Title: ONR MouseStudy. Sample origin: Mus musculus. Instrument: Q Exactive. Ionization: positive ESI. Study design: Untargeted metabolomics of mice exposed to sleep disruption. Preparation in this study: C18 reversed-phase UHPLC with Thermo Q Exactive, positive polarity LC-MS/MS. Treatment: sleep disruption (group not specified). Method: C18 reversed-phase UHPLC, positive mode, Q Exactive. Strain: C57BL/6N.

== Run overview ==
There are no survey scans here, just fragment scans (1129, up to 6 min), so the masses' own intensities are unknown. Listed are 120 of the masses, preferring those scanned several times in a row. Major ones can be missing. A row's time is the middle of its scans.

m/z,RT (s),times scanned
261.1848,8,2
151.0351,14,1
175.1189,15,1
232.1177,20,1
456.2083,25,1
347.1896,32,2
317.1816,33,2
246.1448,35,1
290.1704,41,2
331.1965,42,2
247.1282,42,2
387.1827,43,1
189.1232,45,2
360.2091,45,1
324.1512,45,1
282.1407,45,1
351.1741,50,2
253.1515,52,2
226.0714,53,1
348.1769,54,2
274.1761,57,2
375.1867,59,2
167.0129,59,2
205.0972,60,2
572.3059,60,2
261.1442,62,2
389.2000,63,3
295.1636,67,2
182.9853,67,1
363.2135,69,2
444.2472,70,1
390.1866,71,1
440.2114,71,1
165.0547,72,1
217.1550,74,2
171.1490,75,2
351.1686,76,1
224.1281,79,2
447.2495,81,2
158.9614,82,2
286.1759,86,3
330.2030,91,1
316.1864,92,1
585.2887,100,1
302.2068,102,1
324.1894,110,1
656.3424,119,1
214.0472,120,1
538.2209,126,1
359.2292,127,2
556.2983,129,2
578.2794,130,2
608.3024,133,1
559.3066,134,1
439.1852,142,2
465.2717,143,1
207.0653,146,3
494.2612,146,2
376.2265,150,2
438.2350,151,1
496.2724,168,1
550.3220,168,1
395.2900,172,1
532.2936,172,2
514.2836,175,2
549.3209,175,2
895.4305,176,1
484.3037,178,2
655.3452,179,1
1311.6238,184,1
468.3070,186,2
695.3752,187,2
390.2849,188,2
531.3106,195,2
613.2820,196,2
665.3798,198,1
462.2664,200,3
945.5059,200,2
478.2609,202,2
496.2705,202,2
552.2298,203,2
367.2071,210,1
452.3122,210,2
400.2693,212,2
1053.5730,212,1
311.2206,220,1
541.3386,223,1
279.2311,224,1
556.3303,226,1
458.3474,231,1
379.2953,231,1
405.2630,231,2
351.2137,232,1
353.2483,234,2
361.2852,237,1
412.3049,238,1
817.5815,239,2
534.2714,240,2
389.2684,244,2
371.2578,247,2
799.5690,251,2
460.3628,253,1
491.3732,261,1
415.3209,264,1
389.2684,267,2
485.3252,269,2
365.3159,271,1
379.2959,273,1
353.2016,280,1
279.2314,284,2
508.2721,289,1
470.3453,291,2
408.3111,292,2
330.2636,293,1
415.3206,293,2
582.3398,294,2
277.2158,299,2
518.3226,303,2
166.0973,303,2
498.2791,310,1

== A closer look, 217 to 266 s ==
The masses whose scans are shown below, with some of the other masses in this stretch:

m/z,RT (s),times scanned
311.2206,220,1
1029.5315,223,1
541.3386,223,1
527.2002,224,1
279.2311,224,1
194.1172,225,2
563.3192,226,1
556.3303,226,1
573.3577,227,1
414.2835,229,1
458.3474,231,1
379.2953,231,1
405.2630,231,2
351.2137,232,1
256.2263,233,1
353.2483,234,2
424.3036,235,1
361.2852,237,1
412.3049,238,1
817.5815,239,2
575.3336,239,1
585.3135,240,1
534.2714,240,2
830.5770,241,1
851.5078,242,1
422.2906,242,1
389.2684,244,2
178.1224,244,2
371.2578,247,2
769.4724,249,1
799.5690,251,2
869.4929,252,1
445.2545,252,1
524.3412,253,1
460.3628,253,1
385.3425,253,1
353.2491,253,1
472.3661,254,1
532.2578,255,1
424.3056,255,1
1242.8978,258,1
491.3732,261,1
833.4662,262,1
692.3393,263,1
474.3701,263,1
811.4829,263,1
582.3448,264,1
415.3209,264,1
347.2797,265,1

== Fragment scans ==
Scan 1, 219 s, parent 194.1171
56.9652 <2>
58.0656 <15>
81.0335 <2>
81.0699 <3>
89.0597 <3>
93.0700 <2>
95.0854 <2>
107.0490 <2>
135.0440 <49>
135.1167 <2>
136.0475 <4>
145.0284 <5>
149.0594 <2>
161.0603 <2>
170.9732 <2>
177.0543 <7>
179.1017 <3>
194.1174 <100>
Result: Ion formula C11H16NO2+; adduct and structure open. (p = 1.00).
Candidates for C11H16NO2 [M]+, with the chance of each:
(4-carboxyphenyl)methyl-trimethylazanium, C[N+](C)(C)Cc1ccc(C(=O)O)cc1, p=0.15
something else, p=0.85
Peak assignments:
58.0656 C3H8N+
81.0699 C6H9+
95.0854 C7H11+ loss of C4H5NO2
135.0440 C8H7O2+ loss of C3H9N
135.1167 C10H15+ loss of CHNO2
194.1174 precursor

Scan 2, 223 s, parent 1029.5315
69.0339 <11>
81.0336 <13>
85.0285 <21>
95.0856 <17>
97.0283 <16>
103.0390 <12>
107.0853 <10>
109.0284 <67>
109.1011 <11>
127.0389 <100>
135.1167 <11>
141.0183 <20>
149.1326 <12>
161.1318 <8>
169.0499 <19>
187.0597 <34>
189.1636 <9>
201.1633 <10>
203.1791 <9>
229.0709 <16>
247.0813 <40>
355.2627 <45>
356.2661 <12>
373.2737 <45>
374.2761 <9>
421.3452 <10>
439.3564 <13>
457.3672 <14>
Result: Fragments with one fitting formula: 161.1318 C12H17+, 149.1326 C11H17+, 135.1167 C10H15+, 109.1011 C8H13+, 109.0284 C6H5O2+, 107.0853 C8H11+, 103.0390 C4H7O3+, 95.0856 C7H11+, 85.0285 C4H5O2+, 81.0336 C5H5O+, 69.0339 C4H5O+.

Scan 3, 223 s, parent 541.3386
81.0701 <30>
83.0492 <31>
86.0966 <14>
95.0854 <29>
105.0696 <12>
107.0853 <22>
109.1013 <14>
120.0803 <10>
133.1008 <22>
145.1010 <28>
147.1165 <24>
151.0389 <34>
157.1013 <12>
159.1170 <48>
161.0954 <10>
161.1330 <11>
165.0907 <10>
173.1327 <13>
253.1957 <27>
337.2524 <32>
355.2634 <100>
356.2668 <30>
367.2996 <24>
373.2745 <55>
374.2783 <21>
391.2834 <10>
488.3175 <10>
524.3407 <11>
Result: Fragments with one fitting formula: 173.1327 C13H17+, 161.1330 C12H17+, 159.1170 C12H15+, 157.1013 C12H13+, 147.1165 C11H15+, 145.1010 C11H13+, 133.1008 C10H13+, 120.0803 C8H10N+, 109.1013 C8H13+, 107.0853 C8H11+, 105.0696 C8H9+, 95.0854 C7H11+, 86.0966 C5H12N+, 83.0492 C5H7O+, 81.0701 C6H9+.

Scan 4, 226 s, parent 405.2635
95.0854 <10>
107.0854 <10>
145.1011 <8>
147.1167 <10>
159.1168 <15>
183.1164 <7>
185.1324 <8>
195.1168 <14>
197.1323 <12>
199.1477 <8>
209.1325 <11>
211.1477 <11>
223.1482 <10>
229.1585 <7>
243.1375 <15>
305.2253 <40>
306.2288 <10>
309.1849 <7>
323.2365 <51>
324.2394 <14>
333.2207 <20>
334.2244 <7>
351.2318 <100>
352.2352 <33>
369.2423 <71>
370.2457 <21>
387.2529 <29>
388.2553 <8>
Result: Putatively 3a-7,12-diketo-cholanic-acid (C24H36O5, [M+H]+): CC(CCC(=O)O)C1CCC2C3C(=O)CC4CC(O)CCC4(C)C3CC(=O)C12C. Compound class: Steroids and steroid derivatives.
Peak assignments:
107.0854 C8H11+
145.1011 C11H13+
147.1167 C11H15+
159.1168 C12H15+
183.1164 C14H15+
185.1324 C14H17+
195.1168 C15H15+
197.1323 C15H17+
199.1477 C15H19+
209.1325 C16H17+
211.1477 C16H19+
229.1585 C16H21O+
243.1375 C16H19O2+
305.2253 C23H29+
309.1849 C21H25O2+
323.2365 C23H31O+
333.2207 C24H29O+
351.2318 C24H31O2+ loss of 3 H2O
369.2423 C24H33O3+ loss of 2 H2O
387.2529 C24H35O4+ loss of H2O

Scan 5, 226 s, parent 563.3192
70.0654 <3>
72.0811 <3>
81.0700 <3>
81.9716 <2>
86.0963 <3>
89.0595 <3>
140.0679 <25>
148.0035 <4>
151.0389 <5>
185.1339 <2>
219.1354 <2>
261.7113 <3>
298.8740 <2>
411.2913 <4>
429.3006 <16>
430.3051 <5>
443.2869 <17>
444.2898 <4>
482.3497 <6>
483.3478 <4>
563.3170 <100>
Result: Fragments with one fitting formula: 89.0595 C4H9O2+, 86.0963 C5H12N+, 81.0700 C6H9+, 72.0811 C4H10N+, 70.0654 C4H8N+.

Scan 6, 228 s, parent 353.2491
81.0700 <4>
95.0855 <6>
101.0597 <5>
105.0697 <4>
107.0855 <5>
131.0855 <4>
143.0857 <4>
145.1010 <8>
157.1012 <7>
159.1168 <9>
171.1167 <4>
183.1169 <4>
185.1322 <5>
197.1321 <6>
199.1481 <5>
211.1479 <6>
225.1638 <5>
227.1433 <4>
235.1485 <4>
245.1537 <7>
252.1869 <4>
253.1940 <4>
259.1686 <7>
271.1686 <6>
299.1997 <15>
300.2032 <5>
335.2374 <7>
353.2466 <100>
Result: Ion formula C24H33O2+; adduct and structure open. (p = 1.00). Likely class: Steroids and steroid derivatives. May be an in-source fragment.
Peak assignments:
81.0700 C6H9+
95.0855 C7H11+
101.0597 C5H9O2+
105.0697 C8H9+
107.0855 C8H11+
131.0855 C10H11+
143.0857 C11H11+
145.1010 C11H13+
157.1012 C12H13+
159.1168 C12H15+
171.1167 C13H15+
183.1169 C14H15+
185.1322 C14H17+
197.1321 C15H17+
199.1481 C15H19+
211.1479 C16H19+
225.1638 C17H21+
227.1433 C16H19O+
235.1485 C18H19+
245.1537 C16H21O2+
252.1869 C19H24+•
253.1940 C19H25+
259.1686 C17H23O2+ loss of C7H10
271.1686 C18H23O2+ loss of C6H10
299.1997 C20H27O2+ loss of C4H6
335.2374 C24H31O+ loss of H2O
353.2466 precursor

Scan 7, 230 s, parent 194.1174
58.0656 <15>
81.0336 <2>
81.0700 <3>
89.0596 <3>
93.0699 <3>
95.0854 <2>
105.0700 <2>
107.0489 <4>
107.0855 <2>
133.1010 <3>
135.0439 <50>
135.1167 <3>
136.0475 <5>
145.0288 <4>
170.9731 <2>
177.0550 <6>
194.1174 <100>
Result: Ion formula C11H16NO2+; adduct and structure open. (p = 1.00).
Candidates for C11H16NO2 [M]+, with the chance of each:
(4-carboxyphenyl)methyl-trimethylazanium, C[N+](C)(C)Cc1ccc(C(=O)O)cc1, p=0.15
something else, p=0.85
Peak assignments:
58.0656 C3H8N+
81.0700 C6H9+
93.0699 C7H9+
95.0854 C7H11+ loss of C4H5NO2
105.0700 C8H9+ loss of C3H7NO2
107.0489 C7H7O+ loss of C4H9NO
107.0855 C8H11+ loss of C3H5NO2
133.1010 C10H13+ loss of CH3NO2
135.0439 C8H7O2+ loss of C3H9N
135.1167 C10H15+ loss of CHNO2
194.1174 precursor

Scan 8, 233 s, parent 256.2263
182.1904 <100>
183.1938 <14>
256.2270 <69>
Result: C15H30NO2+; most likely C15H29NO2 as [M+H]+. No structure assigned. (p = 0.71).
Peak assignments:
182.1904 C12H24N+ loss of C3H6O2
256.2270 precursor

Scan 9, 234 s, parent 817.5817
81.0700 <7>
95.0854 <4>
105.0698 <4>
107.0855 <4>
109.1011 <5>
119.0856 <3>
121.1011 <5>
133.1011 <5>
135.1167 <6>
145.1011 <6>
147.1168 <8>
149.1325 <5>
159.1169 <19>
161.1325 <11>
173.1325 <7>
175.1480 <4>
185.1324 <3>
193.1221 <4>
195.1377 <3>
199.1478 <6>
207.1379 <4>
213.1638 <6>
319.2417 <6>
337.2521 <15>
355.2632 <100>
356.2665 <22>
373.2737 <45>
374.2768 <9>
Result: Ion formula C48H81O10+; adduct and structure open. (p = 1.00). Likely class: Steroids and steroid derivatives.
Peak assignments:
81.0700 C6H9+
95.0854 C7H11+
109.1011 C8H13+
121.1011 C9H13+
133.1011 C10H13+
135.1167 C10H15+
145.1011 C11H13+
147.1168 C11H15+
149.1325 C11H17+
159.1169 C12H15+
161.1325 C12H17+
173.1325 C13H17+
175.1480 C13H19+
193.1221 C12H17O2+
199.1478 C15H19+
213.1638 C16H21+
319.2417 C24H31+
337.2521 C24H33O+
355.2632 C24H35O2+
373.2737 C24H37O3+

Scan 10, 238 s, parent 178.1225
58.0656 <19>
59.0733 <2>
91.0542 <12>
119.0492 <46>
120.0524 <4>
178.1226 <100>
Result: Ion formula C11H16NO+; adduct and structure open. (p = 1.00). Likely class: Benzene and substituted derivatives.
Candidates for C11H16NO [M]+, with the chance of each:
(3-formylphenyl)methyl-trimethylazanium, C[N+](C)(C)Cc1cccc(C=O)c1, p=0.34
(2-formylphenyl)methyl-trimethylazanium, C[N+](C)(C)Cc1ccccc1C=O, p=0.27
trimethyl(phenacyl)azanium, C[N+](C)(C)CC(=O)c1ccccc1, p=0.16
(4-formylphenyl)methyl-trimethylazanium, C[N+](C)(C)Cc1ccc(C=O)cc1, p=0.04
something else, p=0.19
Peak assignments:
58.0656 C3H8N+
91.0542 C7H7+ loss of C4H9NO
119.0492 C8H7O+ loss of C3H9N
178.1226 precursor

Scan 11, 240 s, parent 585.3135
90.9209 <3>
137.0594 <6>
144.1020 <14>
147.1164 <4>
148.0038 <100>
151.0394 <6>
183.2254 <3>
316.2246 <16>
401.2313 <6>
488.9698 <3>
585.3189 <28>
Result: Tentative composition C27H50N2NaO8S+. (p = 0.65).
Candidates for C27H50N2O8S [M+Na]+, with the chance of each:
C[N+](C)(C)CC(CC(=O)[O-])OC(=O)CCCCCCCC=CCCCCCCCC(=O)NCCS(=O)(=O)O (in silico), p=0.15
something else, p=0.85
Peak assignments:
137.0594 C8H9O2+
144.1020 C7H14NO2+
147.1164 C11H15+
151.0394 C8H7O3+
316.2246 C18H31NNaO2+
585.3189 precursor

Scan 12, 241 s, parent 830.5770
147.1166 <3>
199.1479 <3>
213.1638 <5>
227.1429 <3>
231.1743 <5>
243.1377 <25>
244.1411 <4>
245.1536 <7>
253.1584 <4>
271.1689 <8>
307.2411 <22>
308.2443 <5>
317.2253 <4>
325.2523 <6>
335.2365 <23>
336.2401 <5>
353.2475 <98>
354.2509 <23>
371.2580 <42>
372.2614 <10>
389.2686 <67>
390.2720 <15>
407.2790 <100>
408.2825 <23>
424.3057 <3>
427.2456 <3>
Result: Likely 7-Ketodeoxycholic acid, CC(CCC(=O)O)C1CCC2C3C(=O)CC4CC(O)CCC4(C)C3CC(O)C12C or a close isomer (C24H38O5, [2M+NH4]+). (p = 0.82). Likely class: Steroids and steroid derivatives. Another ion of the same compound would help confirm this.
Peak assignments:
213.1638 C16H21+
231.1743 C16H23O+
243.1377 C16H19O2+
245.1536 C16H21O2+
271.1689 C18H23O2+
307.2411 C23H31+
317.2253 C24H29+
325.2523 C23H33O+
335.2365 C24H31O+
353.2475 C24H33O2+
371.2580 C24H35O3+
389.2686 C24H37O4+
407.2790 C24H39O5+

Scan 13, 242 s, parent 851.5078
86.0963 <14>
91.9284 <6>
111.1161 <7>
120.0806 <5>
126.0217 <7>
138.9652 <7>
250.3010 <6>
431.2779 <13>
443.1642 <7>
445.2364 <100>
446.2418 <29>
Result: Elutes with scan 12, and the two masses fit one molecule, C24H38O5, as [2M+NH4]+ there and [2M+K]+ here. Going by this scan only: Fragments with one fitting formula: 120.0806 C8H10N+, 111.1161 C8H15+, 86.0963 C5H12N+.

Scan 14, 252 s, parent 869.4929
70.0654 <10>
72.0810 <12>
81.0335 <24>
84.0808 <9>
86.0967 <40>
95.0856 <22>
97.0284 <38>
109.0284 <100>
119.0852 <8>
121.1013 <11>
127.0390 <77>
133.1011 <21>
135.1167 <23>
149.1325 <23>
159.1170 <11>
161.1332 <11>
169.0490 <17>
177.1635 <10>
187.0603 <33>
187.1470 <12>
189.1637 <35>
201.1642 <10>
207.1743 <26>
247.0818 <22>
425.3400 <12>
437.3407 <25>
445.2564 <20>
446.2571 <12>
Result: Fragments with one fitting formula: 161.1332 C12H17+, 159.1170 C12H15+, 149.1325 C11H17+, 135.1167 C10H15+, 133.1011 C10H13+, 127.0390 C6H7O3+, 121.1013 C9H13+, 119.0852 C9H11+, 109.0284 C6H5O2+, 97.0284 C5H5O2+, 95.0856 C7H11+, 86.0967 C5H12N+, 84.0808 C5H10N+, 81.0335 C5H5O+, 72.0810 C4H10N+, 70.0654 C4H8N+.

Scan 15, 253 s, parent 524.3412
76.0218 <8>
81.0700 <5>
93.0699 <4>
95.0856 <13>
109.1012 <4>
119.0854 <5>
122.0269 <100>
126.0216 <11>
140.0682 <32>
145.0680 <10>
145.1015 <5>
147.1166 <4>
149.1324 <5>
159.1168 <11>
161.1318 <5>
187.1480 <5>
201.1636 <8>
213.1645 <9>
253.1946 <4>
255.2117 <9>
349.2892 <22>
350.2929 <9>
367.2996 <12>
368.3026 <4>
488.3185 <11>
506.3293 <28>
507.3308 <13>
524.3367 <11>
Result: C29H50NO5S+; most likely C29H49NO5S as [M+H]+. No structure assigned. (p = 0.78). Likely class: Steroids and steroid derivatives.
Peak assignments:
76.0218 C2H6NS+
81.0700 C6H9+
93.0699 C7H9+
95.0856 C7H11+
109.1012 C8H13+
119.0854 C9H11+
122.0269 C3H8NO2S+
126.0216 C2H8NO3S+
145.0680 C7H13OS+
145.1015 C11H13+
147.1166 C11H15+
149.1324 C11H17+
159.1168 C12H15+
161.1318 C12H17+
187.1480 C14H19+
201.1636 C15H21+
213.1645 C16H21+
253.1946 C19H25+
255.2117 C19H27+
349.2892 C26H37+
367.2996 C26H39O+
488.3185 C29H46NO3S+ loss of 2 H2O
506.3293 C29H48NO4S+ loss of H2O
524.3367 precursor

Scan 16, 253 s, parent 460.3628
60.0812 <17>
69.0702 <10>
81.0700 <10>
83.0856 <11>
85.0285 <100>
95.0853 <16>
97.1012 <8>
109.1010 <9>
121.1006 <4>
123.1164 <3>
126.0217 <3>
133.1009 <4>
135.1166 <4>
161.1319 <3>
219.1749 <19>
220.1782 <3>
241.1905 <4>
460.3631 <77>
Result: CAR 18:0;O2, C25H49NO6, [M+H]+; acylcarnitine by its class-specific fragments.
Peak assignments:
60.0812 C3H10N+
69.0702 C5H9+
81.0700 C6H9+
83.0856 C6H11+
85.0285 C4H5O2+
95.0853 C7H11+
97.1012 C7H13+
109.1010 C8H13+
219.1749 C15H23O+
460.3631 precursor

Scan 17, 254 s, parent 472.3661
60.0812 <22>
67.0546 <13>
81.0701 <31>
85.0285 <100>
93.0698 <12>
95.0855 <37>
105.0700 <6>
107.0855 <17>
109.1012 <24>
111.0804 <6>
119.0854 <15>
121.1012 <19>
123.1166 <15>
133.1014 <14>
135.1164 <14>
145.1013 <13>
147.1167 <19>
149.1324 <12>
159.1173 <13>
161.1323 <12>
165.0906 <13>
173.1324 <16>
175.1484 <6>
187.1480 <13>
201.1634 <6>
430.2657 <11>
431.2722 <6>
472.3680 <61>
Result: Fragments with one fitting formula: 173.1324 C13H17+, 161.1323 C12H17+, 159.1173 C12H15+, 149.1324 C11H17+, 147.1167 C11H15+, 145.1013 C11H13+, 135.1164 C10H15+, 133.1014 C10H13+, 123.1166 C9H15+, 121.1012 C9H13+, 119.0854 C9H11+, 111.0804 C7H11O+, 109.1012 C8H13+, 107.0855 C8H11+, 105.0700 C8H9+, 95.0855 C7H11+, 93.0698 C7H9+, 85.0285 C4H5O2+, 81.0701 C6H9+, 67.0546 C5H7+, 60.0812 C3H10N+.

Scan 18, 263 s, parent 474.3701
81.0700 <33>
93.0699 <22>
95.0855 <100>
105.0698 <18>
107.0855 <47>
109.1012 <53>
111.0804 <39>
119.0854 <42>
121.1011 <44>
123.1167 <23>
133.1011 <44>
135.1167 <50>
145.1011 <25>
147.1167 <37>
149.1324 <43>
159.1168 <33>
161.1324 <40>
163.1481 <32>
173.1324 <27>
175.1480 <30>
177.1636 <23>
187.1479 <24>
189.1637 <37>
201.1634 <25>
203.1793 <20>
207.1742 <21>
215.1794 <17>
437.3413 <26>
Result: Fragments with one fitting formula: 173.1324 C13H17+, 163.1481 C12H19+, 161.1324 C12H17+, 159.1168 C12H15+, 149.1324 C11H17+, 147.1167 C11H15+, 145.1011 C11H13+, 135.1167 C10H15+, 133.1011 C10H13+, 123.1167 C9H15+, 121.1011 C9H13+, 119.0854 C9H11+, 109.1012 C8H13+, 107.0855 C8H11+, 105.0698 C8H9+, 95.0855 C7H11+, 93.0699 C7H9+, 81.0700 C6H9+. Formula candidates: C26H53NO4P+ 0.27; C33H48NO+ 0.10.

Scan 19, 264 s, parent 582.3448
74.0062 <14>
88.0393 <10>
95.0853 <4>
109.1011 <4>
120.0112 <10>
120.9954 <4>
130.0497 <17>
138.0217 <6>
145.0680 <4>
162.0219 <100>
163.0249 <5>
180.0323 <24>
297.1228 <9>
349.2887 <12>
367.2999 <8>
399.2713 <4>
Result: Formula candidates: C31H52NO7S+ 0.77. Assuming C31H52NO7S+: fragments: 367.2999 C26H39O+, 349.2887 C26H37+, 180.0323 C5H10NO4S+, 162.0219 C5H8NO3S+, 138.0217 C3H8NO3S+, 130.0497 C5H8NO3+, 120.0112 C3H6NO2S+, 88.0393 C3H6NO2+, 74.0062 C2H4NS+.

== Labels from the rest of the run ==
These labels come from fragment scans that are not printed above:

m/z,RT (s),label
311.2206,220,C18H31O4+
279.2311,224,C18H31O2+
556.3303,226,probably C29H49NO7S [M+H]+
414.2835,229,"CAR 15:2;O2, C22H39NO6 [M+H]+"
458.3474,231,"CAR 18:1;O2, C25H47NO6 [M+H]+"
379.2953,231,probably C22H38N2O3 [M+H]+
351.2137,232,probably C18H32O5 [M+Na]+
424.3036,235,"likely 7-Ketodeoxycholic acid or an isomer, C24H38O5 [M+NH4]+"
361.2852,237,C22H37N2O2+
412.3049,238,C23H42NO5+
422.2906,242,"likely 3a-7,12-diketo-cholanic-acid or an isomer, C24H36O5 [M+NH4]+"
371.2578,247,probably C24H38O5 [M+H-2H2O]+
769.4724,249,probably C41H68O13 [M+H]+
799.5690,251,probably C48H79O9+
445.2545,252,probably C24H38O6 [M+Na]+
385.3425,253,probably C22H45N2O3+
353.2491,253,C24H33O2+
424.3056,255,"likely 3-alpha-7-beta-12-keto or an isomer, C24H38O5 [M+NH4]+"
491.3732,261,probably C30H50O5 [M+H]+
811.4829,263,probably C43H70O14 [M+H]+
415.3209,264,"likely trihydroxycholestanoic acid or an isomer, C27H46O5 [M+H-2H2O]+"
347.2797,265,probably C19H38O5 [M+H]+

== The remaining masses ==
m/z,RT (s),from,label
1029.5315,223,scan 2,unknown
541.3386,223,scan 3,unknown
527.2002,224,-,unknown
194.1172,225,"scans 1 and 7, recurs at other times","C11H16NO2+ (perhaps background, or a peak's tail)"
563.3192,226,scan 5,unknown
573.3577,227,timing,probably [M+NH4]+ of the molecule that gives 556.3303 (C29H49NO7S)
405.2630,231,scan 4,"putatively 3a-7,12-diketo-cholanic-acid, C24H36O5 [M+H]+"
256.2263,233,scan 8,probably C15H29NO2 [M+H]+
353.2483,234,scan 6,C24H33O2+
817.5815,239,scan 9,C48H81O10+
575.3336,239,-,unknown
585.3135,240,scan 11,tentatively C27H50N2NaO8S+
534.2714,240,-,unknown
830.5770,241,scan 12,"likely 7-Ketodeoxycholic acid or an isomer, C24H38O5 [2M+NH4]+"
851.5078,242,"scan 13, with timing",probably [2M+K]+ of the molecule that gives 830.5770 (likely 7-Ketodeoxycholic acid or an isomer)
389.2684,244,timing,probably [M+H-H2O]+ of the molecule that gives 830.5770 (likely 7-Ketodeoxycholic acid or an isomer)
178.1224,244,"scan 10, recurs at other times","C11H16NO+ (perhaps background, or a peak's tail)"
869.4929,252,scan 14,unknown
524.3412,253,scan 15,probably C29H49NO5S [M+H]+
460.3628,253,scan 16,"CAR 18:0;O2, C25H49NO6 [M+H]+"
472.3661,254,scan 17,unknown
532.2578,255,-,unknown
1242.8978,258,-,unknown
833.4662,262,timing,probably [M+Na]+ of the molecule that gives 811.4829 (C43H70O14)
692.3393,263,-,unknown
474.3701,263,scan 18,unknown
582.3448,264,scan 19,unknown

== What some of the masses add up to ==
- At 226 s, 2 masses probably come from one molecule, C29H49NO7S: 556.3303 [M+H]+ and 573.3577 [M+NH4]+.
- At 241 s, 3 masses probably come from one molecule, likely 7-Ketodeoxycholic acid or an isomer (C24H38O5): 830.5770 [2M+NH4]+, 389.2684 [M+H-H2O]+ and 851.5078 [2M+K]+.
- At 263 s, 2 masses probably come from one molecule, C43H70O14: 811.4829 [M+H]+ and 833.4662 [M+Na]+.